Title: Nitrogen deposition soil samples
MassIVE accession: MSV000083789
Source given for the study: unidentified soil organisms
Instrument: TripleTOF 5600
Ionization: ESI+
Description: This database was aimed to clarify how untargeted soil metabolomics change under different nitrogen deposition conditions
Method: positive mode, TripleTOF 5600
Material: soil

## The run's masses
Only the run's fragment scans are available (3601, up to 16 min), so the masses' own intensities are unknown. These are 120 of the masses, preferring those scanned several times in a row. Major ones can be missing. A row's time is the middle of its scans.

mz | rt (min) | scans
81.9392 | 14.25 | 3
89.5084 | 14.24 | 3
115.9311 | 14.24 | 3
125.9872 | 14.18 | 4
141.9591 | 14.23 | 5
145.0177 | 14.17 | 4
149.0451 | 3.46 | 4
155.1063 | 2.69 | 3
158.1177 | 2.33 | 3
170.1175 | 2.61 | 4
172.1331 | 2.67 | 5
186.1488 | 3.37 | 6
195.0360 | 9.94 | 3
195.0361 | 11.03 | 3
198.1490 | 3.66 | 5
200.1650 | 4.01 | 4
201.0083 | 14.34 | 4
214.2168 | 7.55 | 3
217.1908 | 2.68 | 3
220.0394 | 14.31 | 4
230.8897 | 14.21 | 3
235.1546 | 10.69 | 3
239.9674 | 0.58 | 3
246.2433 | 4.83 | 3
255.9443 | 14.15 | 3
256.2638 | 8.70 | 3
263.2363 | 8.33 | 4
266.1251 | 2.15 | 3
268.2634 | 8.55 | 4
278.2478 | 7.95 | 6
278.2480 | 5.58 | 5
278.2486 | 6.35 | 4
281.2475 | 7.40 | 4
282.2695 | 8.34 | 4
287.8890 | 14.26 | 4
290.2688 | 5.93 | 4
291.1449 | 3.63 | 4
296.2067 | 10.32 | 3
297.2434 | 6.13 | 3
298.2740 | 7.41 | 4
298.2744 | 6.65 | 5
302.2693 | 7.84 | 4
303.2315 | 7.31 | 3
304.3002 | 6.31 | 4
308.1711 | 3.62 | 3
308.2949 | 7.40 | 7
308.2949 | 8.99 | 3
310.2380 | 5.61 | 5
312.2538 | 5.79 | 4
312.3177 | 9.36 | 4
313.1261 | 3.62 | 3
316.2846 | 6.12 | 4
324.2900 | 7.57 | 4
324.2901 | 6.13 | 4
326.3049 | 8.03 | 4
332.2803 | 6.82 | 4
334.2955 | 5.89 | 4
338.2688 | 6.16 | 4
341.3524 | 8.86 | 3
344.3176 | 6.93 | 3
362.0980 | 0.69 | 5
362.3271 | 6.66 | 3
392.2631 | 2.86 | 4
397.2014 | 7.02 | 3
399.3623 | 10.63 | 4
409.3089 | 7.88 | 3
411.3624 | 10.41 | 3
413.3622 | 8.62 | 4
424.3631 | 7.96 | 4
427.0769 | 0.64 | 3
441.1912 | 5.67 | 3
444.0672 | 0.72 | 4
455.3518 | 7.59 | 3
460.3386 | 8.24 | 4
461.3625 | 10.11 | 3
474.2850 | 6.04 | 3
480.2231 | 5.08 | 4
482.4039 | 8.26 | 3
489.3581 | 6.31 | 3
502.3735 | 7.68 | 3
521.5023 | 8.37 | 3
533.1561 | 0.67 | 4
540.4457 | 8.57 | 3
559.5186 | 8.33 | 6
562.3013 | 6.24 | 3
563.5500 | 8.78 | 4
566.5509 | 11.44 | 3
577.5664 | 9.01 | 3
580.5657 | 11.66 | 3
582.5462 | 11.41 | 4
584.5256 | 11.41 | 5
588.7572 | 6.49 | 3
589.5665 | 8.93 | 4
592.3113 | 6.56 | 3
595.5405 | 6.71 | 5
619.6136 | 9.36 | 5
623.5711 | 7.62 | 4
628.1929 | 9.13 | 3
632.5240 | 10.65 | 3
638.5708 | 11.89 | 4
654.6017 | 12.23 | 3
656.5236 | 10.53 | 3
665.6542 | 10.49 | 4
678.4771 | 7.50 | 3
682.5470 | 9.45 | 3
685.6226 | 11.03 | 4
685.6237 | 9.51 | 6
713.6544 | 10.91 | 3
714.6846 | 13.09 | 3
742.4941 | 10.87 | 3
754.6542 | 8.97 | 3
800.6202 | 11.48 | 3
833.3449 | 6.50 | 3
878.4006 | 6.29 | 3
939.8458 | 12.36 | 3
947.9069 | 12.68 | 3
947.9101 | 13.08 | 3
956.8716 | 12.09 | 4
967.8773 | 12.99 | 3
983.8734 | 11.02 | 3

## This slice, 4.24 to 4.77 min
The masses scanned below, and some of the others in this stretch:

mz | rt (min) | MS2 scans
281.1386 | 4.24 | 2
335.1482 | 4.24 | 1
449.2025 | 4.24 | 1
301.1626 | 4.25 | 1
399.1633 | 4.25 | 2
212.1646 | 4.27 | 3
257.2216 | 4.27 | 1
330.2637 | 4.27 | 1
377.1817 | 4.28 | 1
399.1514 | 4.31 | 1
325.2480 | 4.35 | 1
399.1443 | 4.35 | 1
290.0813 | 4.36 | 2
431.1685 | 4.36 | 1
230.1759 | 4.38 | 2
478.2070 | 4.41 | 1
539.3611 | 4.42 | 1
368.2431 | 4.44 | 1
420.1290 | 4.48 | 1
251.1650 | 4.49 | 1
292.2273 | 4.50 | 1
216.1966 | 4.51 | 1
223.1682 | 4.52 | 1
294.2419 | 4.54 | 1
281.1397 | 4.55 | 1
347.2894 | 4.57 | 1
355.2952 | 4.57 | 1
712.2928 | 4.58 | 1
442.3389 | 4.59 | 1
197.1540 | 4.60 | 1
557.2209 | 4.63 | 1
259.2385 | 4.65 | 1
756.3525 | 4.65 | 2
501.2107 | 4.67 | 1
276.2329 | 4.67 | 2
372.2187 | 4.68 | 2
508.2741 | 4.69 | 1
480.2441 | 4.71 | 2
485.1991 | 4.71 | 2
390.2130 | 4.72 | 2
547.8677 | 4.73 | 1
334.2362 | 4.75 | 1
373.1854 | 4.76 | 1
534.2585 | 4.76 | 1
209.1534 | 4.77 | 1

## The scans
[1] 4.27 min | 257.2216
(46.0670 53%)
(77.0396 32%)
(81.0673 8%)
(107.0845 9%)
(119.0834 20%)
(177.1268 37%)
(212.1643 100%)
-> Losses from the precursor: C2H7N to 212.1643. Formula: undetermined. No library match.

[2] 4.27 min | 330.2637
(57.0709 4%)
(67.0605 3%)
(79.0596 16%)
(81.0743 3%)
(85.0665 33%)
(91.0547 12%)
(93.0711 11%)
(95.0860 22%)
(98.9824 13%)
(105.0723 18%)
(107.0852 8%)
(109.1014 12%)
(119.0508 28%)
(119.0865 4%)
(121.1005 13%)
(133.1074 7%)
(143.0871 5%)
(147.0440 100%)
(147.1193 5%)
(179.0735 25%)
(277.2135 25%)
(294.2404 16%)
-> Best ion formula, uncertain: C18H36NO4+. This scan alone may not settle the call.

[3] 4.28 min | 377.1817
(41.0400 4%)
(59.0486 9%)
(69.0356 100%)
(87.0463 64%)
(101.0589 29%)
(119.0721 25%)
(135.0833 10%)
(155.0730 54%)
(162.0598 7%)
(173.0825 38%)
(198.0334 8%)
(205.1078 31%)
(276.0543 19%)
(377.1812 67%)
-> Composition C17H29O9+; not identified further. Another ion of the same compound would help confirm this. Much of the strong signal is not assigned to this ion.

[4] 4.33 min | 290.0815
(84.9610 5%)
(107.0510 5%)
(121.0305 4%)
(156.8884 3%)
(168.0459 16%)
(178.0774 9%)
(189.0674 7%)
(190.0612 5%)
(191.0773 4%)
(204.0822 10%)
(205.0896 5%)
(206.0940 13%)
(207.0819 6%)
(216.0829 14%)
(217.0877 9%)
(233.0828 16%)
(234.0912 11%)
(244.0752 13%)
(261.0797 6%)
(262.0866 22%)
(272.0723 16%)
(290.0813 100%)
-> Ion C18H12NO3+, likely [M+H]+ of C18H11NO3; structure open.
Assigned peaks: 168.0459: C11H6NO+; 204.0822: C15H10N+; 207.0819: C15H11O+; 216.0829: C16H10N+; 234.0912: C16H12NO+; 244.0752: C17H10NO+; 262.0866: C17H12NO2+; 272.0723: C18H10NO2+; 290.0813: C18H12NO3+ (precursor)
Ranked candidates for C18H11NO3 [M+H]+: O=C1C(=O)c2c([nH]c3ccccc23)C1=Cc1ccc(O)cc1, p=0.13; not listed, p=0.87

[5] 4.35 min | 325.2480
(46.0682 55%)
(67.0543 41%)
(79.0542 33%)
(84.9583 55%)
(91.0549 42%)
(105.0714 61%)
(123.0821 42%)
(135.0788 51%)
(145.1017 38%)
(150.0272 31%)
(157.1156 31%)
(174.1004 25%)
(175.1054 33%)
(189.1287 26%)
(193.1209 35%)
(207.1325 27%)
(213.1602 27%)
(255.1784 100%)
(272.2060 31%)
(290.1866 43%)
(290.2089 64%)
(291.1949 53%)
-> Best ion formula, uncertain: C18H33N2O3+. This scan alone may not settle the call.

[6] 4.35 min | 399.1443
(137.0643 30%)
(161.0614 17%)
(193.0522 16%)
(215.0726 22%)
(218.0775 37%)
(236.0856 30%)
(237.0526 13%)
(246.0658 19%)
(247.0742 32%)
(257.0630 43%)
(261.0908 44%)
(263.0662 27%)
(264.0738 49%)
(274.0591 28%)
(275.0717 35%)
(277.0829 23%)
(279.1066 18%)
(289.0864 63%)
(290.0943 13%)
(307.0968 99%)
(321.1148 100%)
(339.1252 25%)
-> Tentatively COc1cc(C2Oc3c(OC)cc(C=CC=O)cc3C2COC(C)=O)ccc1O or a related isomer (C22H22O7, [M+H]+).
Assigned peaks: 161.0614: C10H9O2+; 215.0726: C13H11O3+; 247.0742: C17H11O2+; 261.0908: C18H13O2+; 289.0864: C19H13O3+; 307.0968: C19H15O4+; 321.1148: C20H17O4+; 339.1252: C20H19O5+
Ranked candidates for C22H22O7 [M+H]+: COc1cc(C2Oc3c(OC)cc(C=CC=O)cc3C2COC(C)=O)ccc1O, p=0.38; not listed, p=0.62

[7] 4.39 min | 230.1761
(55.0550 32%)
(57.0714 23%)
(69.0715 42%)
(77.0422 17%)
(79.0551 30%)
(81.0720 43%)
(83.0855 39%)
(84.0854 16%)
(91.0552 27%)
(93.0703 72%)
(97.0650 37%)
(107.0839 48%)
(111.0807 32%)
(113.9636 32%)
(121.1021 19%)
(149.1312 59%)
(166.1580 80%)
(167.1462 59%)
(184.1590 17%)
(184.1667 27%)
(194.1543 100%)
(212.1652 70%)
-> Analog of Dodecanedioic acid (O=C(O)CCCCCCCCCCC(=O)O); mass difference -0.9840, +HN -O. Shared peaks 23, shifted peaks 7. That gives C12H23NO3 ([M+H]+). The link is tentative.
Assigned peaks: 55.0550: C4H7+; 57.0714: C4H9+; 69.0715: C5H9+; 79.0551: C6H7+; 83.0855: C6H11+; 91.0552: C7H7+; 93.0703: C7H9+; 97.0650: C6H9O+; 111.0807: C7H11O+; 121.1021: C9H13+; 166.1580: C11H20N+; 194.1543: C12H20NO+; 212.1652: C12H22NO2+

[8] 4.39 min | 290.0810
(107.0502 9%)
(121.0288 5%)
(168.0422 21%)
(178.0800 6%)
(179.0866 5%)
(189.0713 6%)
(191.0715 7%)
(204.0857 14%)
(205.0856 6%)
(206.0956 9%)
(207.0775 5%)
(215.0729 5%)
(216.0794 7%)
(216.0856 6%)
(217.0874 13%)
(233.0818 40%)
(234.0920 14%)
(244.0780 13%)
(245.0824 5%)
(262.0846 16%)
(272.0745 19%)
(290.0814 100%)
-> Ion C18H12NO3+, likely [M+H]+ of C18H11NO3; structure open.

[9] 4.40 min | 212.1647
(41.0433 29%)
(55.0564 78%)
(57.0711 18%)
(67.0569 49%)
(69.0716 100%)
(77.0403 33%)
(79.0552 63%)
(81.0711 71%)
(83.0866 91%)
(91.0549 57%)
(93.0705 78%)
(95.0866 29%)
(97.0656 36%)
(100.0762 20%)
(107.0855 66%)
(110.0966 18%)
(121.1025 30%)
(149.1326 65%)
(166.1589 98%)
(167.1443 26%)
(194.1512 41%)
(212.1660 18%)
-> Level 3: related to the [M+H-H2O]+ ion of Dodecanedioic acid, O=C(O)CCCCCCCCCCC(=O)O, with +HN -O (-0.9840 Da). (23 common, 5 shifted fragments) Ion formula C12H22NO2+. The link is tentative.
Assigned peaks: 57.0711: C4H9+; 69.0716: C5H9+; 79.0552: C6H7+; 81.0711: C6H9+; 83.0866: C6H11+; 91.0549: C7H7+; 93.0705: C7H9+; 95.0866: C7H11+; 97.0656: C6H9O+; 107.0855: C8H11+; 110.0966: C7H12N+; 121.1025: C9H13+; 149.1326: C11H17+; 166.1589: C11H20N+; 167.1443: C11H19O+; 212.1660: C12H22NO2+ (precursor)

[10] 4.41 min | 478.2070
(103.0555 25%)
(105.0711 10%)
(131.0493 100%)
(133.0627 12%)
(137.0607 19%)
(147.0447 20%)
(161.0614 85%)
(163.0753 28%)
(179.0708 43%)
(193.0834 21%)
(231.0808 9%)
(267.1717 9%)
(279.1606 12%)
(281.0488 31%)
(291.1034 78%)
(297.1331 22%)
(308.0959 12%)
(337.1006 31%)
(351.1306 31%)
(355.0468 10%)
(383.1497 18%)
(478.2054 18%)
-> Composition C24H32NO9+; not identified further.
Assigned peaks: 103.0555: C8H7+; 105.0711: C8H9+; 131.0493: C9H7O+; 137.0607: C8H9O2+; 147.0447: C9H7O2+; 161.0614: C10H9O2+; 163.0753: C10H11O2+; 179.0708: C10H11O3+; 231.0808: C17H11O+; 279.1606: C16H23O4+; 297.1331: C15H21O6+; 308.0959: C11H18NO9+; 383.1497: C22H23O6+; 478.2054: C24H32NO9+ (precursor)

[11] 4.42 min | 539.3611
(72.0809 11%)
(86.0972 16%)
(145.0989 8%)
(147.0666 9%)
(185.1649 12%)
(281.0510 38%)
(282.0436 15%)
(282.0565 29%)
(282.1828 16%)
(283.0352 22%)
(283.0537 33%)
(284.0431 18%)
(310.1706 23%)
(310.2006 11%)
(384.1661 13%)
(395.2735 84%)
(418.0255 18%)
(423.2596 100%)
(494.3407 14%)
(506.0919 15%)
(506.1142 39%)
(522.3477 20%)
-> Losses from the precursor: CH3NO to 494.3407. Low-mass fragments fit 86.0972 C5H12N+, 72.0809 C4H10N+. Commonly read as 86.0972 (leucine or isoleucine immonium), though other structures fit. Formula: undetermined. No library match.

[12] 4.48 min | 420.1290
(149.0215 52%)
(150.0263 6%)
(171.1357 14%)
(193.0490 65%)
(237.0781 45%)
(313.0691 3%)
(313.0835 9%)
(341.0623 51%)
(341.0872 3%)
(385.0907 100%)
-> Tentatively O=C(O)c1ccc(C(=O)OCCOC(=O)c2ccc(C(=O)OCCO)cc2)cc1 (C20H18O9, [M+NH4]+). Likely class: Benzene and substituted derivatives.
Assigned peaks: 193.0490: C10H9O4+; 237.0781: C12H13O5+; 385.0907: C20H17O8+
Ranked candidates for C20H18O9 [M+NH4]+: O=C(O)c1ccc(C(=O)OCCOC(=O)c2ccc(C(=O)OCCO)cc2)cc1, p=0.61; O=C(O)c1cccc(C(=O)OCCOC(=O)c2ccc(C(=O)OCCO)cc2)c1, p=0.05; not listed, p=0.34

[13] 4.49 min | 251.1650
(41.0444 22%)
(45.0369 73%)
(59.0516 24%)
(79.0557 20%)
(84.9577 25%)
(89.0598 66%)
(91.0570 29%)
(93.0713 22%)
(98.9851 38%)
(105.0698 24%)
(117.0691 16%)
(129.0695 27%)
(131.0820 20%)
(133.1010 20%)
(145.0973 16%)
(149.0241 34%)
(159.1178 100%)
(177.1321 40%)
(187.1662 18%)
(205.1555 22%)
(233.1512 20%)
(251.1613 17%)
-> Composition C15H23O3+; not identified further. Much of the strong signal is not assigned to this ion.

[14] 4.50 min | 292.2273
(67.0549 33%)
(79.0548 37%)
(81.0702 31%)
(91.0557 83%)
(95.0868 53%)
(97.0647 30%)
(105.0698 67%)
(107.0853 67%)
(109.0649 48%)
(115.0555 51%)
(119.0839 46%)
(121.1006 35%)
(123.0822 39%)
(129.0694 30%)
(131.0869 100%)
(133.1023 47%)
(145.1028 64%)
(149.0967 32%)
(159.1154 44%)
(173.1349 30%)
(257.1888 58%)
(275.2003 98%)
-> Composition C18H30NO2+; not identified further.
Assigned peaks: 67.0549: C5H7+; 79.0548: C6H7+; 81.0702: C6H9+; 91.0557: C7H7+; 95.0868: C7H11+; 97.0647: C6H9O+; 105.0698: C8H9+; 107.0853: C8H11+; 109.0649: C7H9O+; 115.0555: C9H7+; 121.1006: C9H13+; 123.0822: C8H11O+; 129.0694: C10H9+; 131.0869: C10H11+; 133.1023: C10H13+; 145.1028: C11H13+; 149.0967: C10H13O+; 257.1888: C18H25O+; 275.2003: C18H27O2+
Ranked candidates for C18H26O2 [M+NH4]+: CC(=O)C1(C)CCC2C3CCC(=O)C=C3CCC2C1C, p=0.15; CC(=O)C=CC=C(C)C=CC12OC1(C)CCCC2(C)C, p=0.13; CC1(C)C(=O)CCC2(C)C3=CCCCC3(C=O)CCC12, p=0.07; CC1(C)C2=CCC3C(=O)CCCC3(C)C(=O)CC1CC2, p=0.04; CC(CC#CC1(C)CO1)C1CCC2C(=O)CCCC21C, p=0.03; not listed, p=0.58

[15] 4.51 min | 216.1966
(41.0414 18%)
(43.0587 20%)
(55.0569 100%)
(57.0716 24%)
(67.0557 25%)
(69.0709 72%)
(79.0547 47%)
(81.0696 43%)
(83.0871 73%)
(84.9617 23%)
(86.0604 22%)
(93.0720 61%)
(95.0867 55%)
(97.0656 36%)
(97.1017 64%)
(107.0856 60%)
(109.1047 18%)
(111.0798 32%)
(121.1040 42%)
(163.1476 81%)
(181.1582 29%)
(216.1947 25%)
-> Composition C12H26NO2+; not identified further.
Assigned peaks: 57.0716: C4H9+; 67.0557: C5H7+; 69.0709: C5H9+; 79.0547: C6H7+; 81.0696: C6H9+; 83.0871: C6H11+; 86.0604: C4H8NO+; 95.0867: C7H11+; 97.0656: C6H9O+; 97.1017: C7H13+; 107.0856: C8H11+; 111.0798: C7H11O+; 163.1476: C12H19+; 181.1582: C12H21O+; 216.1947: C12H26NO2+ (precursor)
Ranked candidates for C12H25NO2 [M+H]+: 12-hydroxydodecanamide, NC(=O)CCCCCCCCCCCO, p=0.15; 3-hydroxydodecanamide, CCCCCCCCCC(O)CC(N)=O, p=0.07; not listed, p=0.78

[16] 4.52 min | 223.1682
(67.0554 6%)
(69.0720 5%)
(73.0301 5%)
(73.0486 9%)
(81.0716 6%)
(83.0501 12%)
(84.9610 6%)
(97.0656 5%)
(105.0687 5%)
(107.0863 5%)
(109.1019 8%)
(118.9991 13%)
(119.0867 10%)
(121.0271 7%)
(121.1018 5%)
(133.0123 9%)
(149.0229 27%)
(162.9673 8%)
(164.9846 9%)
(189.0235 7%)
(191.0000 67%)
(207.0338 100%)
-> Ion C14H23O2+, likely [M+H]+ of C14H22O2; structure open. Much of the strong signal is not assigned to this ion.

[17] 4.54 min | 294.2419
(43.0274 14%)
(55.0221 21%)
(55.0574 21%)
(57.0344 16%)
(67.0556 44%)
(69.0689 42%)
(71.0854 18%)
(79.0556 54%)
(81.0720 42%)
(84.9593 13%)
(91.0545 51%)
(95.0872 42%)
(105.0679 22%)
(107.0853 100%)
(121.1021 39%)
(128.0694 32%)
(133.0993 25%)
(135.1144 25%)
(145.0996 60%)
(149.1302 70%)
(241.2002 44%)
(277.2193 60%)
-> Best ion formula, uncertain: C18H32NO2+.
Assigned peaks: 57.0344: C3H5O+; 67.0556: C5H7+; 69.0689: C5H9+; 71.0854: C5H11+; 79.0556: C6H7+; 91.0545: C7H7+; 95.0872: C7H11+; 107.0853: C8H11+; 121.1021: C9H13+; 277.2193: C18H29O2+

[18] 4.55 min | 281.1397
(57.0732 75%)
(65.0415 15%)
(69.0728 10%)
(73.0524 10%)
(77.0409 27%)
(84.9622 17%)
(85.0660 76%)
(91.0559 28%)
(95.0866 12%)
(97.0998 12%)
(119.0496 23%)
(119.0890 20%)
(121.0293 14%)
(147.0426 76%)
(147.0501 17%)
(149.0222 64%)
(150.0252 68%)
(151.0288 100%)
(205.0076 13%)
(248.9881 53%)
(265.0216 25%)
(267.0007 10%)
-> Best ion formula, uncertain: C15H21O5+. This scan alone may not settle the call. Much of the strong signal is not assigned to this ion.

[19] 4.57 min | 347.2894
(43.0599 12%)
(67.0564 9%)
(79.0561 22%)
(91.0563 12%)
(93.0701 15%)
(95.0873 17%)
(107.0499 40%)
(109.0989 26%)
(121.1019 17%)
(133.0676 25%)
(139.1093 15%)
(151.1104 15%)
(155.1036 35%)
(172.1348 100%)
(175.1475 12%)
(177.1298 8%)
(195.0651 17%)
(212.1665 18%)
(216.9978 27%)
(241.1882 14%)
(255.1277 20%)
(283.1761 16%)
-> Low-mass fragments fit 121.1019 C9H13+, 95.0873 C7H11+. Formula: undetermined. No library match.

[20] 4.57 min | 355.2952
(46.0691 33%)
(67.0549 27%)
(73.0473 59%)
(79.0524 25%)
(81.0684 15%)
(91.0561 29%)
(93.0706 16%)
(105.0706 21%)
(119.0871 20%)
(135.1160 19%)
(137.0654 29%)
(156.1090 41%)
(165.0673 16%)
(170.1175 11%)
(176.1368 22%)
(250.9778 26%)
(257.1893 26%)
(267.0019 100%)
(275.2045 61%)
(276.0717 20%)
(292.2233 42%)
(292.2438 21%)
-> Low-mass fragments fit 105.0706 C8H9+, 93.0706 C7H9+, 67.0549 C5H7+. Formula: undetermined. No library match.

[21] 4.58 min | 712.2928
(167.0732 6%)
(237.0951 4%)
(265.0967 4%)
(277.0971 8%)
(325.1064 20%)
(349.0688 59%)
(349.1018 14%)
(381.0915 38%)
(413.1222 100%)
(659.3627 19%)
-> Formula candidates: C44H42NO8+, score 0.12. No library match.

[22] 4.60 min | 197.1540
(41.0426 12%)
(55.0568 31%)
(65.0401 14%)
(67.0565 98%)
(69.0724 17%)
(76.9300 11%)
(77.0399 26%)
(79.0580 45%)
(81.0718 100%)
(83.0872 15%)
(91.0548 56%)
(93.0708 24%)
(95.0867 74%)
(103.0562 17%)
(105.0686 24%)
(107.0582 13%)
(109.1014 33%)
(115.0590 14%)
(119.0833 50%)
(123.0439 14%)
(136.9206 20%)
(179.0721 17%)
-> Composition C12H21O2+; not identified further. This scan alone may not settle the call. Much of the strong signal is not assigned to this ion.

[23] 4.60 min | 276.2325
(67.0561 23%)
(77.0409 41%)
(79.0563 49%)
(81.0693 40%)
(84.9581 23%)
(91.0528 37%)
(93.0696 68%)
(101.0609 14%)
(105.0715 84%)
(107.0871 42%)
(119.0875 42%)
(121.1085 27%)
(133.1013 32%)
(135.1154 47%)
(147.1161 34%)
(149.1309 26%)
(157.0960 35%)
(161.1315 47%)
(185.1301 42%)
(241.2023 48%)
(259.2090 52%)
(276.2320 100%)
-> Best ion formula, uncertain: C18H30NO+.

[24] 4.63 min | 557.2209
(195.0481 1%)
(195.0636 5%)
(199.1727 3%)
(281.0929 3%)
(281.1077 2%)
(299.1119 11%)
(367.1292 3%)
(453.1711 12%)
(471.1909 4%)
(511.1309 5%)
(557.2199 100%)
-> [M+Na]+ of C24H38O13, probably CC(O)CC(=O)OC(C)CC(=O)OC(C)CC(=O)OC(C)CC(=O)OC(C)CC(=O)OC(C)CC(=O)O. Likely class: Carboxylic acids and derivatives. This scan alone may not settle the call.
Assigned peaks: 195.0636: C8H12NaO4+; 453.1711: C20H30NaO10+; 471.1909: C22H31O11+; 557.2199: C24H38NaO13+ (precursor)
Ranked candidates for C24H38O13 [M+Na]+: CC(O)CC(=O)OC(C)CC(=O)OC(C)CC(=O)OC(C)CC(=O)OC(C)CC(=O)OC(C)CC(=O)O, p=0.75; not listed, p=0.25

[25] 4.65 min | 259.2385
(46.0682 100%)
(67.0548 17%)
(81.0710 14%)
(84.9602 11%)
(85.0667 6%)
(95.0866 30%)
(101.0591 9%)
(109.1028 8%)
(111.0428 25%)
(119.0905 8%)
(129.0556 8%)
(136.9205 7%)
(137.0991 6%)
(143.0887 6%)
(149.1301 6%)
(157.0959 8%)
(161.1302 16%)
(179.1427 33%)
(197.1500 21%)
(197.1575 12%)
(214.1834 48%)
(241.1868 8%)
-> Low-mass fragments fit 95.0866 C7H11+, 81.0710 C6H9+, 67.0548 C5H7+. Formula: undetermined. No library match.

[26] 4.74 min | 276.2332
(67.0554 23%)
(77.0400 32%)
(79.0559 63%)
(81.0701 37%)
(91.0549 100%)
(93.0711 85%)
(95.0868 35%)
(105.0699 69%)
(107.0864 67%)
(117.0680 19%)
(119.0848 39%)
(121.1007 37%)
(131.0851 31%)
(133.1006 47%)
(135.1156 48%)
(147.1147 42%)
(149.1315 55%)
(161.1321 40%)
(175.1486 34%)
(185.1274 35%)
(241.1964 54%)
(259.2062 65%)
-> Losses from the precursor: NH3 to 259.2062, H2O + NH3 to 241.1964. Formula candidates: C18H30NO+, score 0.84. Top candidate: [M+H]+ of C18H29NO. Under C18H30NO+: peaks explained: 259.2062 C18H27O+, 241.1964 C18H25+, 175.1486 C13H19+, 161.1321 C12H17+, 149.1315 C11H17+, 133.1006 C10H13+, 131.0851 C10H11+, 121.1007 C9H13+, 119.0848 C9H11+, 107.0864 C8H11+, 105.0699 C8H9+, 95.0868 C7H11+, 93.0711 C7H9+, 91.0549 C7H7+, 81.0701 C6H9+, 79.0559 C6H7+, 77.0400 C6H5+, 67.0554 C5H7+. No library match.

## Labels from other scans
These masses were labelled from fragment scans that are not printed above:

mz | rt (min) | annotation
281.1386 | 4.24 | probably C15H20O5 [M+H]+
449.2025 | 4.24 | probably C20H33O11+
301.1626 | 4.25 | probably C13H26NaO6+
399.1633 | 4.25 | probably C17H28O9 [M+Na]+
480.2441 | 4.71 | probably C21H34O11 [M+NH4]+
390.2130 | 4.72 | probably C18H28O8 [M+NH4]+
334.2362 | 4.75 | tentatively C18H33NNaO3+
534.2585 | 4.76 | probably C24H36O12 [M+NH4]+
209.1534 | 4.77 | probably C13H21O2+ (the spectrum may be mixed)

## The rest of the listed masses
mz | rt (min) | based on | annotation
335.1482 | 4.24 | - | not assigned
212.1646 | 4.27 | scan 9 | C12H22NO2+
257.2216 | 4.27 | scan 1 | not assigned
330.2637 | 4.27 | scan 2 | tentatively C18H36NO4+
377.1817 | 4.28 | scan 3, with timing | probably [M+H]+ of the molecule that gives 399.1633 (C17H28O9)
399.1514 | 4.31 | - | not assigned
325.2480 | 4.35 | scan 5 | tentatively C18H33N2O3+
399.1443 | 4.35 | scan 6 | tentatively COc1cc(C2Oc3c(OC)cc(C=CC=O)cc3C2COC(C)=O)ccc1O or an isomer, C22H22O7 [M+H]+
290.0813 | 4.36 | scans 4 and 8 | probably C18H11NO3 [M+H]+
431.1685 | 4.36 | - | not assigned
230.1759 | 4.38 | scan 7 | probably C12H23NO3 [M+H]+
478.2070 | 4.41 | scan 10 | C24H32NO9+
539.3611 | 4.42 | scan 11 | not assigned
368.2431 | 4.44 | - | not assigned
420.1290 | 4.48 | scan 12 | tentatively O=C(O)c1ccc(C(=O)OCCOC(=O)c2ccc(C(=O)OCCO)cc2)cc1, C20H18O9 [M+NH4]+, usually a lab contaminant
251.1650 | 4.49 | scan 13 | probably C15H23O3+ (the spectrum may be mixed)
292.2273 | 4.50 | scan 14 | C18H30NO2+
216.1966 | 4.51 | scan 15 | C12H26NO2+
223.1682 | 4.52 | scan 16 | probably C14H22O2 [M+H]+ (the spectrum may be mixed)
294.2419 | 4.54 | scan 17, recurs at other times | tentatively C18H32NO2+ (perhaps background, or a peak's tail)
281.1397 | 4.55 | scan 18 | tentatively C15H21O5+ (the spectrum may be mixed)
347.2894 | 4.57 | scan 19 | not assigned
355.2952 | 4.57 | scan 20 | not assigned
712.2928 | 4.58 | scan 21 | not assigned
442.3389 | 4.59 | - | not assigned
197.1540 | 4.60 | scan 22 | probably C12H21O2+ (the spectrum may be mixed)
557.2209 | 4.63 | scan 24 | likely CC(O)CC(=O)OC(C)CC(=O)OC(C)CC(=O)OC(C)CC(=O)OC(C)CC(=O)OC(C)CC(=O)O, C24H38O13 [M+Na]+, usually a lab contaminant
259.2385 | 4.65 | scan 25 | not assigned
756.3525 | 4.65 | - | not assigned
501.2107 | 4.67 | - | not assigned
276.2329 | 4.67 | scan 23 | tentatively C18H30NO+
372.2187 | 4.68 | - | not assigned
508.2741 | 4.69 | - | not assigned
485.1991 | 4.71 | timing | probably [M+Na]+ of the molecule that gives 480.2441 (C21H34O11)
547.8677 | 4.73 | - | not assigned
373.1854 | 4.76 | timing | probably [M+H]+ of the molecule that gives 390.2130 (C18H28O8)

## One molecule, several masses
- At 4.25 min, 2 masses probably come from one molecule, C17H28O9: 399.1633 [M+Na]+ and 377.1817 [M+H]+.
- At 4.71 min, 2 masses probably come from one molecule, C21H34O11: 480.2441 [M+NH4]+ and 485.1991 [M+Na]+.
- At 4.72 min, 2 masses probably come from one molecule, C18H28O8: 390.2130 [M+NH4]+ and 373.1854 [M+H]+.